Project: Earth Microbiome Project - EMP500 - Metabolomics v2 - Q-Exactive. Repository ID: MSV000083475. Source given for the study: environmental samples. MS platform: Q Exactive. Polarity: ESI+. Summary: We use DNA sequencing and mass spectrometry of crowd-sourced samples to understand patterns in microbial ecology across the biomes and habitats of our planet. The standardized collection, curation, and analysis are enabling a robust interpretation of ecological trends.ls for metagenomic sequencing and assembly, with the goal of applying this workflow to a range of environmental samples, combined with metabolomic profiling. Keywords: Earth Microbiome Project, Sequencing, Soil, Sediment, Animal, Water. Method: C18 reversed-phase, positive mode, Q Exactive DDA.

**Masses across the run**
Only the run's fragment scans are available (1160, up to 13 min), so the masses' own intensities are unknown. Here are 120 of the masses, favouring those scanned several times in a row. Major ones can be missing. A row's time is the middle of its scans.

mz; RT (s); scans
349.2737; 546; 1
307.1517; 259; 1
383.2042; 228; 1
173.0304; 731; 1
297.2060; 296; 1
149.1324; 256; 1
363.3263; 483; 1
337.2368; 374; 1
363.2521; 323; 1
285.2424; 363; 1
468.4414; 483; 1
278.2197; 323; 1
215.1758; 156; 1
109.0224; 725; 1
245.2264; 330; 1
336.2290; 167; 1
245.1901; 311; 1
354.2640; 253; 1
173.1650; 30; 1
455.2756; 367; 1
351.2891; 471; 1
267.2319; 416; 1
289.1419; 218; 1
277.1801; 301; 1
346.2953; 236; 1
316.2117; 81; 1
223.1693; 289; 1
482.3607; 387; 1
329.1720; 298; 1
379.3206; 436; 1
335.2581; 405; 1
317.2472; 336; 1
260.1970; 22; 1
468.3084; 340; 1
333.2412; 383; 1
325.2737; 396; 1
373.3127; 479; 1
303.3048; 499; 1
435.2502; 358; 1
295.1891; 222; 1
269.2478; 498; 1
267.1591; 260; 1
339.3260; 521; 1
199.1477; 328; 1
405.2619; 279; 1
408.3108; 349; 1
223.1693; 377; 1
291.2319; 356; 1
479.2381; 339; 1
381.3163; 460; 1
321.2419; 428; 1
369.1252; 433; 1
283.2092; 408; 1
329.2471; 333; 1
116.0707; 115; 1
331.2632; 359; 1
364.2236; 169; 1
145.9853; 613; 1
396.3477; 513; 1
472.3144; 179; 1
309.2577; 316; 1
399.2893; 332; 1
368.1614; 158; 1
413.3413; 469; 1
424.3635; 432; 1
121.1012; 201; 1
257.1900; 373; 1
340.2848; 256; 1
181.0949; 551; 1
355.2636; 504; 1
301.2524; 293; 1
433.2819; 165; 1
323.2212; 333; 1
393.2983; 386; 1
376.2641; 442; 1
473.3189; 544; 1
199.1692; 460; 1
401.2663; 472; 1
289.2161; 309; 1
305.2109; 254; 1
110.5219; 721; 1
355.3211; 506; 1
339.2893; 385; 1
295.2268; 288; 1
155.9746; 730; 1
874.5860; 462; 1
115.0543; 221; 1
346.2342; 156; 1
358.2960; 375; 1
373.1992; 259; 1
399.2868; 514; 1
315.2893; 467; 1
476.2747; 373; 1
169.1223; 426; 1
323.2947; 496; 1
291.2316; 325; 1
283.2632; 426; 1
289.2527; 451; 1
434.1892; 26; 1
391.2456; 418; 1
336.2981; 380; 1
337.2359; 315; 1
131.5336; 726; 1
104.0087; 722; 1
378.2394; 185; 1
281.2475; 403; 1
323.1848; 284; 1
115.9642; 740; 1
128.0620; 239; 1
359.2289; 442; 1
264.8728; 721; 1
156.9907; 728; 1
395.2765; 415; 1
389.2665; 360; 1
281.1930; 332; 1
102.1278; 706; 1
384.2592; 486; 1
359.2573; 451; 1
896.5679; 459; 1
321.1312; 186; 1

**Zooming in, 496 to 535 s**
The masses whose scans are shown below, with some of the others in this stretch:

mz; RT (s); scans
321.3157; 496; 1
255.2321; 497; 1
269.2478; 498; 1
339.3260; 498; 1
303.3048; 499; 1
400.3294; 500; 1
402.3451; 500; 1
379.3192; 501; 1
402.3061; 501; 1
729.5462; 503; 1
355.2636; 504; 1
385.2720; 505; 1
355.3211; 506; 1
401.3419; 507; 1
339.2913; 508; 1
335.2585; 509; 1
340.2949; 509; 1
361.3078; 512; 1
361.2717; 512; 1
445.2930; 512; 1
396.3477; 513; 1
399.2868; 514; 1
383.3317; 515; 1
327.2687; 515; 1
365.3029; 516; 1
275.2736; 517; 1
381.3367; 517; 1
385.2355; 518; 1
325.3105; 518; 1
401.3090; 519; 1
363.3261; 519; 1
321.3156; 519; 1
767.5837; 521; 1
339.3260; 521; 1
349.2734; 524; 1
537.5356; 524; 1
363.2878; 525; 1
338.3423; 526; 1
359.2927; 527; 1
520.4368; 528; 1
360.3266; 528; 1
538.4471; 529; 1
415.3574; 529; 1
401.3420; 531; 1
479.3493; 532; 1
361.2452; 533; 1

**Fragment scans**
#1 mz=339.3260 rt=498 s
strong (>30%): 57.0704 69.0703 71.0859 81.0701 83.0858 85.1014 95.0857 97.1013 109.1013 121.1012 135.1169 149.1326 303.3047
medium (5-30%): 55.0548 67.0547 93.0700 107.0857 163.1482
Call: Likely formula C22H44O3 ([M+H-H2O]+, ion C22H43O2+). Likely class: Fatty Acyls.
Peak formulas, by exact mass: 55.0548 C4H7+; 57.0704 C4H9+; 67.0547 C5H7+; 69.0703 C5H9+; 71.0859 C5H11+; 81.0701 C6H9+; 83.0858 C6H11+; 85.1014 C6H13+; 93.0700 C7H9+; 95.0857 C7H11+; 97.1013 C7H13+; 107.0857 C8H11+; 109.1013 C8H13+; 163.1482 C12H19+; 303.3047 C22H39+ (loss of 2 H2O)

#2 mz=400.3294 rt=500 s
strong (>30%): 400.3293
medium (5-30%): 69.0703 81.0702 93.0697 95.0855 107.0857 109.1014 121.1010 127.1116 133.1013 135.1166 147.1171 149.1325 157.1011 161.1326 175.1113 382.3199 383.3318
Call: The ion is C27H43O2+. Likely class: Steroids and steroid derivatives. What was isolated is the M+1 isotope of that ion.

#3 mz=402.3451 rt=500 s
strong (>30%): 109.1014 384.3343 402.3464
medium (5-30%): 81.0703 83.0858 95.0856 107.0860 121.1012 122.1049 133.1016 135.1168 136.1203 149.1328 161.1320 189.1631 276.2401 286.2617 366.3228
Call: Best ion formula, uncertain: C27H45O2+. What was isolated is the M+1 isotope of that ion.

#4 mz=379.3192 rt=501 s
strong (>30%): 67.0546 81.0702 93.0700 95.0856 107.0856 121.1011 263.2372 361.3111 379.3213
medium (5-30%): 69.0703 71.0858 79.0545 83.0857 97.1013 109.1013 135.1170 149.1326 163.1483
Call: Comes out with scan 1, and the two masses fit one molecule, C22H44O3, as [M+H-H2O]+ there and [M+Na]+ here. From this scan alone: The ion is C24H43O3+.
Peak formulas, by exact mass: 67.0546 C5H7+; 69.0703 C5H9+; 71.0858 C5H11+; 79.0545 C6H7+; 81.0702 C6H9+; 83.0857 C6H11+; 93.0700 C7H9+; 95.0856 C7H11+; 97.1013 C7H13+; 107.0856 C8H11+; 109.1013 C8H13+; 163.1483 C12H19+; 263.2372 C18H31O+; 361.3111 C24H41O2+ (loss of H2O); 379.3213 C24H43O3+ (precursor)

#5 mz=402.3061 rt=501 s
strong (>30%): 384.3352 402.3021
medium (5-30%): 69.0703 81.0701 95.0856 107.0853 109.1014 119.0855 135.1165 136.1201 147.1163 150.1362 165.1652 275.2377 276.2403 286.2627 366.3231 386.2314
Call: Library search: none. No formula scored well. Low-mass fragments fit 119.0855 C9H11+, 109.1014 C8H13+, 107.0853 C8H11+, 95.0856 C7H11+, 81.0701 C6H9+, 69.0703 C5H9+.

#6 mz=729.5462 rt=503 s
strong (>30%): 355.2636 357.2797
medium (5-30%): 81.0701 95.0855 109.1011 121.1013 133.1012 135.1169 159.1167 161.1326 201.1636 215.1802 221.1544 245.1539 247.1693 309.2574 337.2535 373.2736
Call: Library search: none. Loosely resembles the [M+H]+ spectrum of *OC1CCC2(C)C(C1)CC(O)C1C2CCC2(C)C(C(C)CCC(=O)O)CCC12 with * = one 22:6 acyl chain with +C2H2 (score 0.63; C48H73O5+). Candidate ion formulas, none certain: C48H73O5+, score 0.46. Low-mass fragments fit 161.1326 C12H17+, 109.1011 C8H13+, 95.0855 C7H11+, 81.0701 C6H9+.

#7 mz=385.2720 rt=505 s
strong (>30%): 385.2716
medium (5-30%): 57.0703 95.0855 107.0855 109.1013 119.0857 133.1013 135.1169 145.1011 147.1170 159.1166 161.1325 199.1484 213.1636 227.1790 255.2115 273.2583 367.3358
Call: Best ion formula, uncertain: C23H38NaO3+. Another ion of the same compound would help confirm this.
Peak formulas, by exact mass: 57.0703 C4H9+; 95.0855 C7H11+; 107.0855 C8H11+; 109.1013 C8H13+; 119.0857 C9H11+; 161.1325 C12H17+; 199.1484 C15H19+; 213.1636 C16H21+; 227.1790 C17H23+; 255.2115 C19H27+; 273.2583 C20H33+; 385.2716 C23H38NaO3+ (precursor)

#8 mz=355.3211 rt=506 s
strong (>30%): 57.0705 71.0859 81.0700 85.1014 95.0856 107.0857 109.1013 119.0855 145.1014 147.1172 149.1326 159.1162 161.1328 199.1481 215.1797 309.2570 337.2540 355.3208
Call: The ion is C22H43O3+. Likely class: Glycerolipids. A better scan would help confirm this.
Peak formulas, by exact mass: 57.0705 C4H9+; 71.0859 C5H11+; 81.0700 C6H9+; 85.1014 C6H13+; 95.0856 C7H11+; 107.0857 C8H11+; 109.1013 C8H13+; 119.0855 C9H11+; 161.1328 C12H17+; 355.3208 C22H43O3+ (precursor)

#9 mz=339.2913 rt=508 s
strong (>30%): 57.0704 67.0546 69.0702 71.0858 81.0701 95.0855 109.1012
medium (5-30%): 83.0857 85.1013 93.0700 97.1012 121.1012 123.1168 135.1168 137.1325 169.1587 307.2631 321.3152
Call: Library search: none. No formula scored well. Low-mass fragments fit 169.1587 C11H21O+, 137.1325 C10H17+, 109.1012 C8H13+, 97.1012 C7H13+, 95.0855 C7H11+, 93.0700 C7H9+, 85.1013 C6H13+, 83.0857 C6H11+, 81.0701 C6H9+, 71.0858 C5H11+, 69.0702 C5H9+, 67.0546 C5H7+, 57.0704 C4H9+.

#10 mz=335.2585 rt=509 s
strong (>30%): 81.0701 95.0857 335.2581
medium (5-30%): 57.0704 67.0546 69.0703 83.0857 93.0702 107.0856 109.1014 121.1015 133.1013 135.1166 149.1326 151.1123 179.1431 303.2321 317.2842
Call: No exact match. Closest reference: FA 20:2;O ([M+H-H2O]+ 307.2632), shifted by +27.9949 (+CO). Ion formula C21H35O3+. The scaffold is a hypothesis.
Peak formulas, by exact mass: 57.0704 C4H9+; 67.0546 C5H7+; 69.0703 C5H9+; 81.0701 C6H9+; 83.0857 C6H11+; 93.0702 C7H9+; 95.0857 C7H11+; 107.0856 C8H11+; 109.1014 C8H13+; 151.1123 C10H15O+; 179.1431 C12H19O+; 335.2581 C21H35O3+ (precursor)

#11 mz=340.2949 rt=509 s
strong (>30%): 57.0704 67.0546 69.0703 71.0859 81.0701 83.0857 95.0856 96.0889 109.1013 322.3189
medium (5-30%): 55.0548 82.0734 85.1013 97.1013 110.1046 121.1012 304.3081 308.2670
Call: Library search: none. No formula scored well. Low-mass fragments fit 109.1013 C8H13+, 97.1013 C7H13+, 95.0856 C7H11+, 85.1013 C6H13+, 83.0857 C6H11+, 81.0701 C6H9+, 71.0859 C5H11+, 69.0703 C5H9+, 67.0546 C5H7+.

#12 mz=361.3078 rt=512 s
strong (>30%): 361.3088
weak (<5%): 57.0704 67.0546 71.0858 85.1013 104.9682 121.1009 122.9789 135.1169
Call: The ion is C22H42NaO2+. Another ion of the same compound would help confirm this.
Peak formulas, by exact mass: 57.0704 C4H9+; 67.0546 C5H7+; 71.0858 C5H11+; 85.1013 C6H13+; 361.3088 C22H42NaO2+ (precursor)

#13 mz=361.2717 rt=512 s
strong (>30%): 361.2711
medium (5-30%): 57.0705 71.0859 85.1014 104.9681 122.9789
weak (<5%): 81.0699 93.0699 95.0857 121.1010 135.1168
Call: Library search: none. No formula scored well. Low-mass fragments fit 95.0857 C7H11+, 93.0699 C7H9+, 85.1014 C6H13+, 81.0699 C6H9+, 71.0859 C5H11+.

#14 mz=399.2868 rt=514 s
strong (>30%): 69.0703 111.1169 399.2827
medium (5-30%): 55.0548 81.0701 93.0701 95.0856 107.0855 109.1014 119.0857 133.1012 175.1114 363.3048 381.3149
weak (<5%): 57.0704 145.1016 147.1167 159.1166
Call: The ion is C24H40NaO3+. Another ion of the same compound would help confirm this.
Peak formulas, by exact mass: 55.0548 C4H7+; 57.0704 C4H9+; 69.0703 C5H9+; 81.0701 C6H9+; 93.0701 C7H9+; 95.0856 C7H11+; 107.0855 C8H11+; 109.1014 C8H13+; 111.1169 C8H15+; 119.0857 C9H11+; 175.1114 C12H15O+; 399.2827 C24H40NaO3+ (precursor)

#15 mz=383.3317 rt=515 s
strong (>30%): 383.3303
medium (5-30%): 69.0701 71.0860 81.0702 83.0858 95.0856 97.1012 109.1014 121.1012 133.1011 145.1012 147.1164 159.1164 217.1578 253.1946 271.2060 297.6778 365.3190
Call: Best ion formula, uncertain: C27H43O+. Likely class: Steroids and steroid derivatives.
Peak formulas, by exact mass: 69.0701 C5H9+; 71.0860 C5H11+; 81.0702 C6H9+; 83.0858 C6H11+; 95.0856 C7H11+; 97.1012 C7H13+; 109.1014 C8H13+; 217.1578 C15H21O+; 253.1946 C19H25+; 271.2060 C19H27O+; 383.3303 C27H43O+ (precursor)

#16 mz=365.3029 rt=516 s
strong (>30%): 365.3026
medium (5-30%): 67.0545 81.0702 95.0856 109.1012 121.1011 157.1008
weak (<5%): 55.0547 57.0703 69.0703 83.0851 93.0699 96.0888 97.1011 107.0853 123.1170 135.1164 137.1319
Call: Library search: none. Candidate ion formulas, none certain: C21H42NaO3+, score 0.12. Low-mass fragments fit 157.1008 C12H13+, 109.1012 C8H13+, 107.0853 C8H11+, 97.1011 C7H13+, 95.0856 C7H11+, 93.0699 C7H9+, 83.0851 C6H11+, 81.0702 C6H9+, 69.0703 C5H9+, 67.0545 C5H7+, 57.0703 C4H9+, 55.0547 C4H7+.

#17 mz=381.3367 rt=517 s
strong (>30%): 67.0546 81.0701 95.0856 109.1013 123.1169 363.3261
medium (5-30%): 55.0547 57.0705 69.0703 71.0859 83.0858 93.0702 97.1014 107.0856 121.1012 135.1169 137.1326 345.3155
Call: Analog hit: FA 18:1;O2 | [M+H-H2O]+ | delta +84.0939 | +C6H12. That gives C24H45O3+. Likely change: C6H12 more (longer chain). The formula is firmer than the structure.
Peak formulas, by exact mass: 55.0547 C4H7+; 57.0705 C4H9+; 67.0546 C5H7+; 69.0703 C5H9+; 71.0859 C5H11+; 81.0701 C6H9+; 83.0858 C6H11+; 93.0702 C7H9+; 95.0856 C7H11+; 97.1014 C7H13+; 107.0856 C8H11+; 109.1013 C8H13+; 137.1326 C10H17+; 345.3155 C24H41O+ (loss of 2 H2O); 363.3261 C24H43O2+ (loss of H2O)

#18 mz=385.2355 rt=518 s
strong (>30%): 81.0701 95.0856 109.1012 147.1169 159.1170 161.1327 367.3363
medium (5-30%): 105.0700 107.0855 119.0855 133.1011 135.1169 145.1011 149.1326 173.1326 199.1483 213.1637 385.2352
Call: Best ion formula, uncertain: C22H34NaO4+.
Peak formulas, by exact mass: 81.0701 C6H9+; 95.0856 C7H11+; 105.0700 C8H9+; 107.0855 C8H11+; 109.1012 C8H13+; 119.0855 C9H11+; 161.1327 C12H17+; 173.1326 C13H17+; 199.1483 C15H19+; 213.1637 C16H21+; 385.2352 C22H34NaO4+ (precursor)

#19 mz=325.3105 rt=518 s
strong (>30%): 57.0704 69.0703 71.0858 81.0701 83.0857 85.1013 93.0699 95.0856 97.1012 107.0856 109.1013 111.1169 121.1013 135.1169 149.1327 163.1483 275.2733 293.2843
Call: The ion is C21H41O2+. Likely class: Fatty Acyls.
Peak formulas, by exact mass: 57.0704 C4H9+; 69.0703 C5H9+; 71.0858 C5H11+; 81.0701 C6H9+; 83.0857 C6H11+; 85.1013 C6H13+; 93.0699 C7H9+; 95.0856 C7H11+; 97.1012 C7H13+; 107.0856 C8H11+; 109.1013 C8H13+; 111.1169 C8H15+; 163.1483 C12H19+; 275.2733 C20H35+; 293.2843 C20H37O+ (loss of CH4O)

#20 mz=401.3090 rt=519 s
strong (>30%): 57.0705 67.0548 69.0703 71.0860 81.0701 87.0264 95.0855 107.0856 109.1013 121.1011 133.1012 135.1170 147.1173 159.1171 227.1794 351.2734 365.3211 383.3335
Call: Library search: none. No formula scored well. Low-mass fragments fit 109.1013 C8H13+, 107.0856 C8H11+, 95.0855 C7H11+, 81.0701 C6H9+, 71.0860 C5H11+, 69.0703 C5H9+.

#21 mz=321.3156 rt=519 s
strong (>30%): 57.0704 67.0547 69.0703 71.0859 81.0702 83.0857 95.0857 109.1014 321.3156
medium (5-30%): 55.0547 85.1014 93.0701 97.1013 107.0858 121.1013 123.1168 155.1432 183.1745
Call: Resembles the [M+H-H2O]+ spectrum of FA 16:1 (m/z 237.2213); the precursor differs by +C6H12. Ion formula C22H41O+. Most simply C6H12 more (longer chain), position undetermined. The scaffold is a hypothesis.
Peak formulas, by exact mass: 55.0547 C4H7+; 57.0704 C4H9+; 67.0547 C5H7+; 69.0703 C5H9+; 71.0859 C5H11+; 81.0702 C6H9+; 83.0857 C6H11+; 85.1014 C6H13+; 93.0701 C7H9+; 95.0857 C7H11+; 97.1013 C7H13+; 107.0858 C8H11+; 109.1014 C8H13+; 155.1432 C10H19O+; 183.1745 C12H23O+; 321.3156 C22H41O+ (precursor)

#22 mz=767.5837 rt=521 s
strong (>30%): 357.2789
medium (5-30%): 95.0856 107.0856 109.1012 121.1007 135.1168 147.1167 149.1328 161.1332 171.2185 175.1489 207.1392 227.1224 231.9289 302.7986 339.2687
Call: [M+H]+ of C48H78O7; probably CC(CCC(=O)OC(=O)CCC(C)C1CCC2C3C(O)CC4CC(O)CCC4(C)C3CCC12C)C1CCC2C3C(O)CC4CC(O)CCC4(C)C3CCC12C or a near isomer.
Peak formulas, by exact mass: 95.0856 C7H11+; 107.0856 C8H11+; 109.1012 C8H13+; 161.1332 C12H17+; 175.1489 C13H19+; 339.2687 C24H35O+; 357.2789 C24H37O2+

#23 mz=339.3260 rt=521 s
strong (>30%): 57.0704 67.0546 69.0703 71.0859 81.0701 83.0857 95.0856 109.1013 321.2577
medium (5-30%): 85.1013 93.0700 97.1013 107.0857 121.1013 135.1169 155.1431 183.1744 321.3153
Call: Likely formula C22H44O3 ([M+H-H2O]+, ion C22H43O2+).
Peak formulas, by exact mass: 57.0704 C4H9+; 67.0546 C5H7+; 69.0703 C5H9+; 71.0859 C5H11+; 81.0701 C6H9+; 83.0857 C6H11+; 85.1013 C6H13+; 93.0700 C7H9+; 95.0856 C7H11+; 97.1013 C7H13+; 107.0857 C8H11+; 109.1013 C8H13+; 155.1431 C10H19O+; 183.1744 C12H23O+; 321.3153 C22H41O+ (loss of H2O)

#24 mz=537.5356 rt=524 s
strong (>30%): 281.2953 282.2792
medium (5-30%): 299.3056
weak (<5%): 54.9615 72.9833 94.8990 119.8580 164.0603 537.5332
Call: [M+H]+ of C34H68N2O2; probably N-[2-(hexadecanoylamino)ethyl]hexadecanamide, CCCCCCCCCCCCCCCC(=O)NCCNC(=O)CCCCCCCCCCCCCCC or a near isomer. Likely class: Fatty Acyls.
Peak formulas, by exact mass: 281.2953 C18H37N2+; 282.2792 C18H36NO+; 299.3056 C18H39N2O+; 537.5332 C34H69N2O2+ (precursor)

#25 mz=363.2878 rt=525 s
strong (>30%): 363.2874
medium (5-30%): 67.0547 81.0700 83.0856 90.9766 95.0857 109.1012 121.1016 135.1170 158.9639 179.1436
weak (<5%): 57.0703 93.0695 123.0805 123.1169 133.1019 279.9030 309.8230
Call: Best ion formula, uncertain: C21H40NaO3+. Another ion of the same compound would help confirm this.
Peak formulas, by exact mass: 57.0703 C4H9+; 67.0547 C5H7+; 81.0700 C6H9+; 83.0856 C6H11+; 93.0695 C7H9+; 95.0857 C7H11+; 109.1012 C8H13+; 123.0805 C8H11O+; 179.1436 C12H19O+; 363.2874 C21H40NaO3+ (precursor)

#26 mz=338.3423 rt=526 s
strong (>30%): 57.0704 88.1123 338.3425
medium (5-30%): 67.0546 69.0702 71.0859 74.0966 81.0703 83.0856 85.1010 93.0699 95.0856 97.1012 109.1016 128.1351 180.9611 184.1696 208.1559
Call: Best ion formula, uncertain: C22H44NO+.
Ranked candidates for C22H43NO [M+H]+: N-pentylheptadec-9-enamide, CCCCCCCC=CCCCCCCCC(=O)NCCCCC: 0.18; amylamine-C17:1, CCCCCCC=CCCCCCCCCC(=O)NCCCCC: 0.03; other: 0.79
Peak formulas, by exact mass: 57.0704 C4H9+; 67.0546 C5H7+; 69.0702 C5H9+; 71.0859 C5H11+; 74.0966 C4H12N+; 81.0703 C6H9+; 83.0856 C6H11+; 85.1010 C6H13+; 88.1123 C5H14N+; 93.0699 C7H9+; 95.0856 C7H11+; 97.1012 C7H13+; 109.1016 C8H13+; 184.1696 C11H22NO+; 338.3425 C22H44NO+ (precursor)

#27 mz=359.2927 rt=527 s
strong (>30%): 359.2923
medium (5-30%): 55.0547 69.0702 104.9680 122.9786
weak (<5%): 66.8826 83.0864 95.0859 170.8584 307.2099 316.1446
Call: The ion is C22H40NaO2+. Another ion of the same compound would help confirm this.

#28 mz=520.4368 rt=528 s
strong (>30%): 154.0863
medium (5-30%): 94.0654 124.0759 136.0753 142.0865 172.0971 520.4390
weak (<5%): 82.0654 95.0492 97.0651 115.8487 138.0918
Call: Level 4: C32H58NO4+.
Peak formulas, by exact mass: 94.0654 C6H8N+; 124.0759 C7H10NO+; 136.0753 C8H10NO+; 138.0918 C8H12NO+; 142.0865 C7H12NO2+; 154.0863 C8H12NO2+; 172.0971 C8H14NO3+; 520.4390 C32H58NO4+ (precursor)

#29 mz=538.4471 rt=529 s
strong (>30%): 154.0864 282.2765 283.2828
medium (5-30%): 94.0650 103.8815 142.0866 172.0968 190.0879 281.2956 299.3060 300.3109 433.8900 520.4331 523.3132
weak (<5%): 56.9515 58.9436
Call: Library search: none. No formula scored well. Low-mass fragments fit 172.0968 C8H14NO3+, 154.0864 C8H12NO2+, 142.0866 C7H12NO2+, 94.0650 C6H8N+.

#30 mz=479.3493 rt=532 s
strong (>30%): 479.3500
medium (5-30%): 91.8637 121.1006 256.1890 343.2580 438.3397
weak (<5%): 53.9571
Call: Best ion formula, uncertain: C30H48NaO3+. A better scan would help confirm this.

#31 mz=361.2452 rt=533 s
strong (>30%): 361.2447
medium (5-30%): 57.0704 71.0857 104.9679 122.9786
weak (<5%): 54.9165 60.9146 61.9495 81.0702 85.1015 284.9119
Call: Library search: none. No formula scored well. Low-mass fragments fit 85.1015 C6H13+, 81.0702 C6H9+, 71.0857 C5H11+, 57.0704 C4H9+.

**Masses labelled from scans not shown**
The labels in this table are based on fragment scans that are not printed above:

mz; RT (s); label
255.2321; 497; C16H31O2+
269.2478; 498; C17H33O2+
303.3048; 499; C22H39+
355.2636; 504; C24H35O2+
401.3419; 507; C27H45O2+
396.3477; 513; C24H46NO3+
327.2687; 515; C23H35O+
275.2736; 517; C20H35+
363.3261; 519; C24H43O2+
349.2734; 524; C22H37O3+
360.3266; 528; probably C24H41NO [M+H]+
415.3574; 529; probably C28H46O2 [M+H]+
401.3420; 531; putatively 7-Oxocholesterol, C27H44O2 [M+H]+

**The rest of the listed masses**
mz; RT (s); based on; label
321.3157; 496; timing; probably [M+H-2H2O]+ of the molecule that gives 339.3260 (C22H44O3)
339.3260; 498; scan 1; probably C22H44O3 [M+H-H2O]+
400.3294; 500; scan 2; perhaps an isotope peak of C27H43O2+
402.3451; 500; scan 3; perhaps an isotope peak of C27H45O2+
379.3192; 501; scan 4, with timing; C24H43O3+, though it may just be [M+Na]+ of the molecule that gives 339.3260 (C22H44O3)
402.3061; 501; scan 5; unassigned
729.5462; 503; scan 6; unassigned
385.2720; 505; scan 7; tentatively C23H38NaO3+
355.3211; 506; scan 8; probably C22H43O3+
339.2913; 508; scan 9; unassigned
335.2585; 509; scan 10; C21H35O3+
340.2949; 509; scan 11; unassigned
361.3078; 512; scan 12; probably C22H42NaO2+
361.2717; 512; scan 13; unassigned
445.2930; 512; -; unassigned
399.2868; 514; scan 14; probably C24H40NaO3+
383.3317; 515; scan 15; tentatively C27H43O+
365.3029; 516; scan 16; unassigned
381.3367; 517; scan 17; C24H45O3+
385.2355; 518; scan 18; tentatively C22H34NaO4+
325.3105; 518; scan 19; C21H41O2+
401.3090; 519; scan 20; unassigned
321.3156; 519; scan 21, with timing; probably [M+H-2H2O]+ of the molecule that gives 339.3260 (C22H44O3)
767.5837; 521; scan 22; likely CC(CCC(=O)OC(=O)CCC(C)C1CCC2C3C(O)CC4CC(O)CCC4(C)C3CCC12C)C1CCC2C3C(O)CC4CC(O)CCC4(C)C3CCC12C or an isomer, C48H78O7 [M+H]+
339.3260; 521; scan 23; probably C22H44O3 [M+H-H2O]+
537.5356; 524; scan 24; likely N-[2-(hexadecanoylamino)ethyl]hexadecanamide or an isomer, C34H68N2O2 [M+H]+, usually a lab contaminant
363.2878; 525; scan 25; tentatively C21H40NaO3+
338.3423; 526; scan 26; tentatively C22H44NO+
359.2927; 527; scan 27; probably C22H40NaO2+
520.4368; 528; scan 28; C32H58NO4+
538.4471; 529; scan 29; unassigned
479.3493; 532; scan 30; tentatively C30H48NaO3+
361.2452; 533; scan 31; unassigned

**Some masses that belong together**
- At 498 s, 2 masses probably come from one molecule, C22H44O3: 339.3260 [M+H-H2O]+ and 321.3157 [M+H-2H2O]+.
- At 521 s, 2 masses probably come from one molecule, C22H44O3: 339.3260 [M+H-H2O]+ and 321.3156 [M+H-2H2O]+.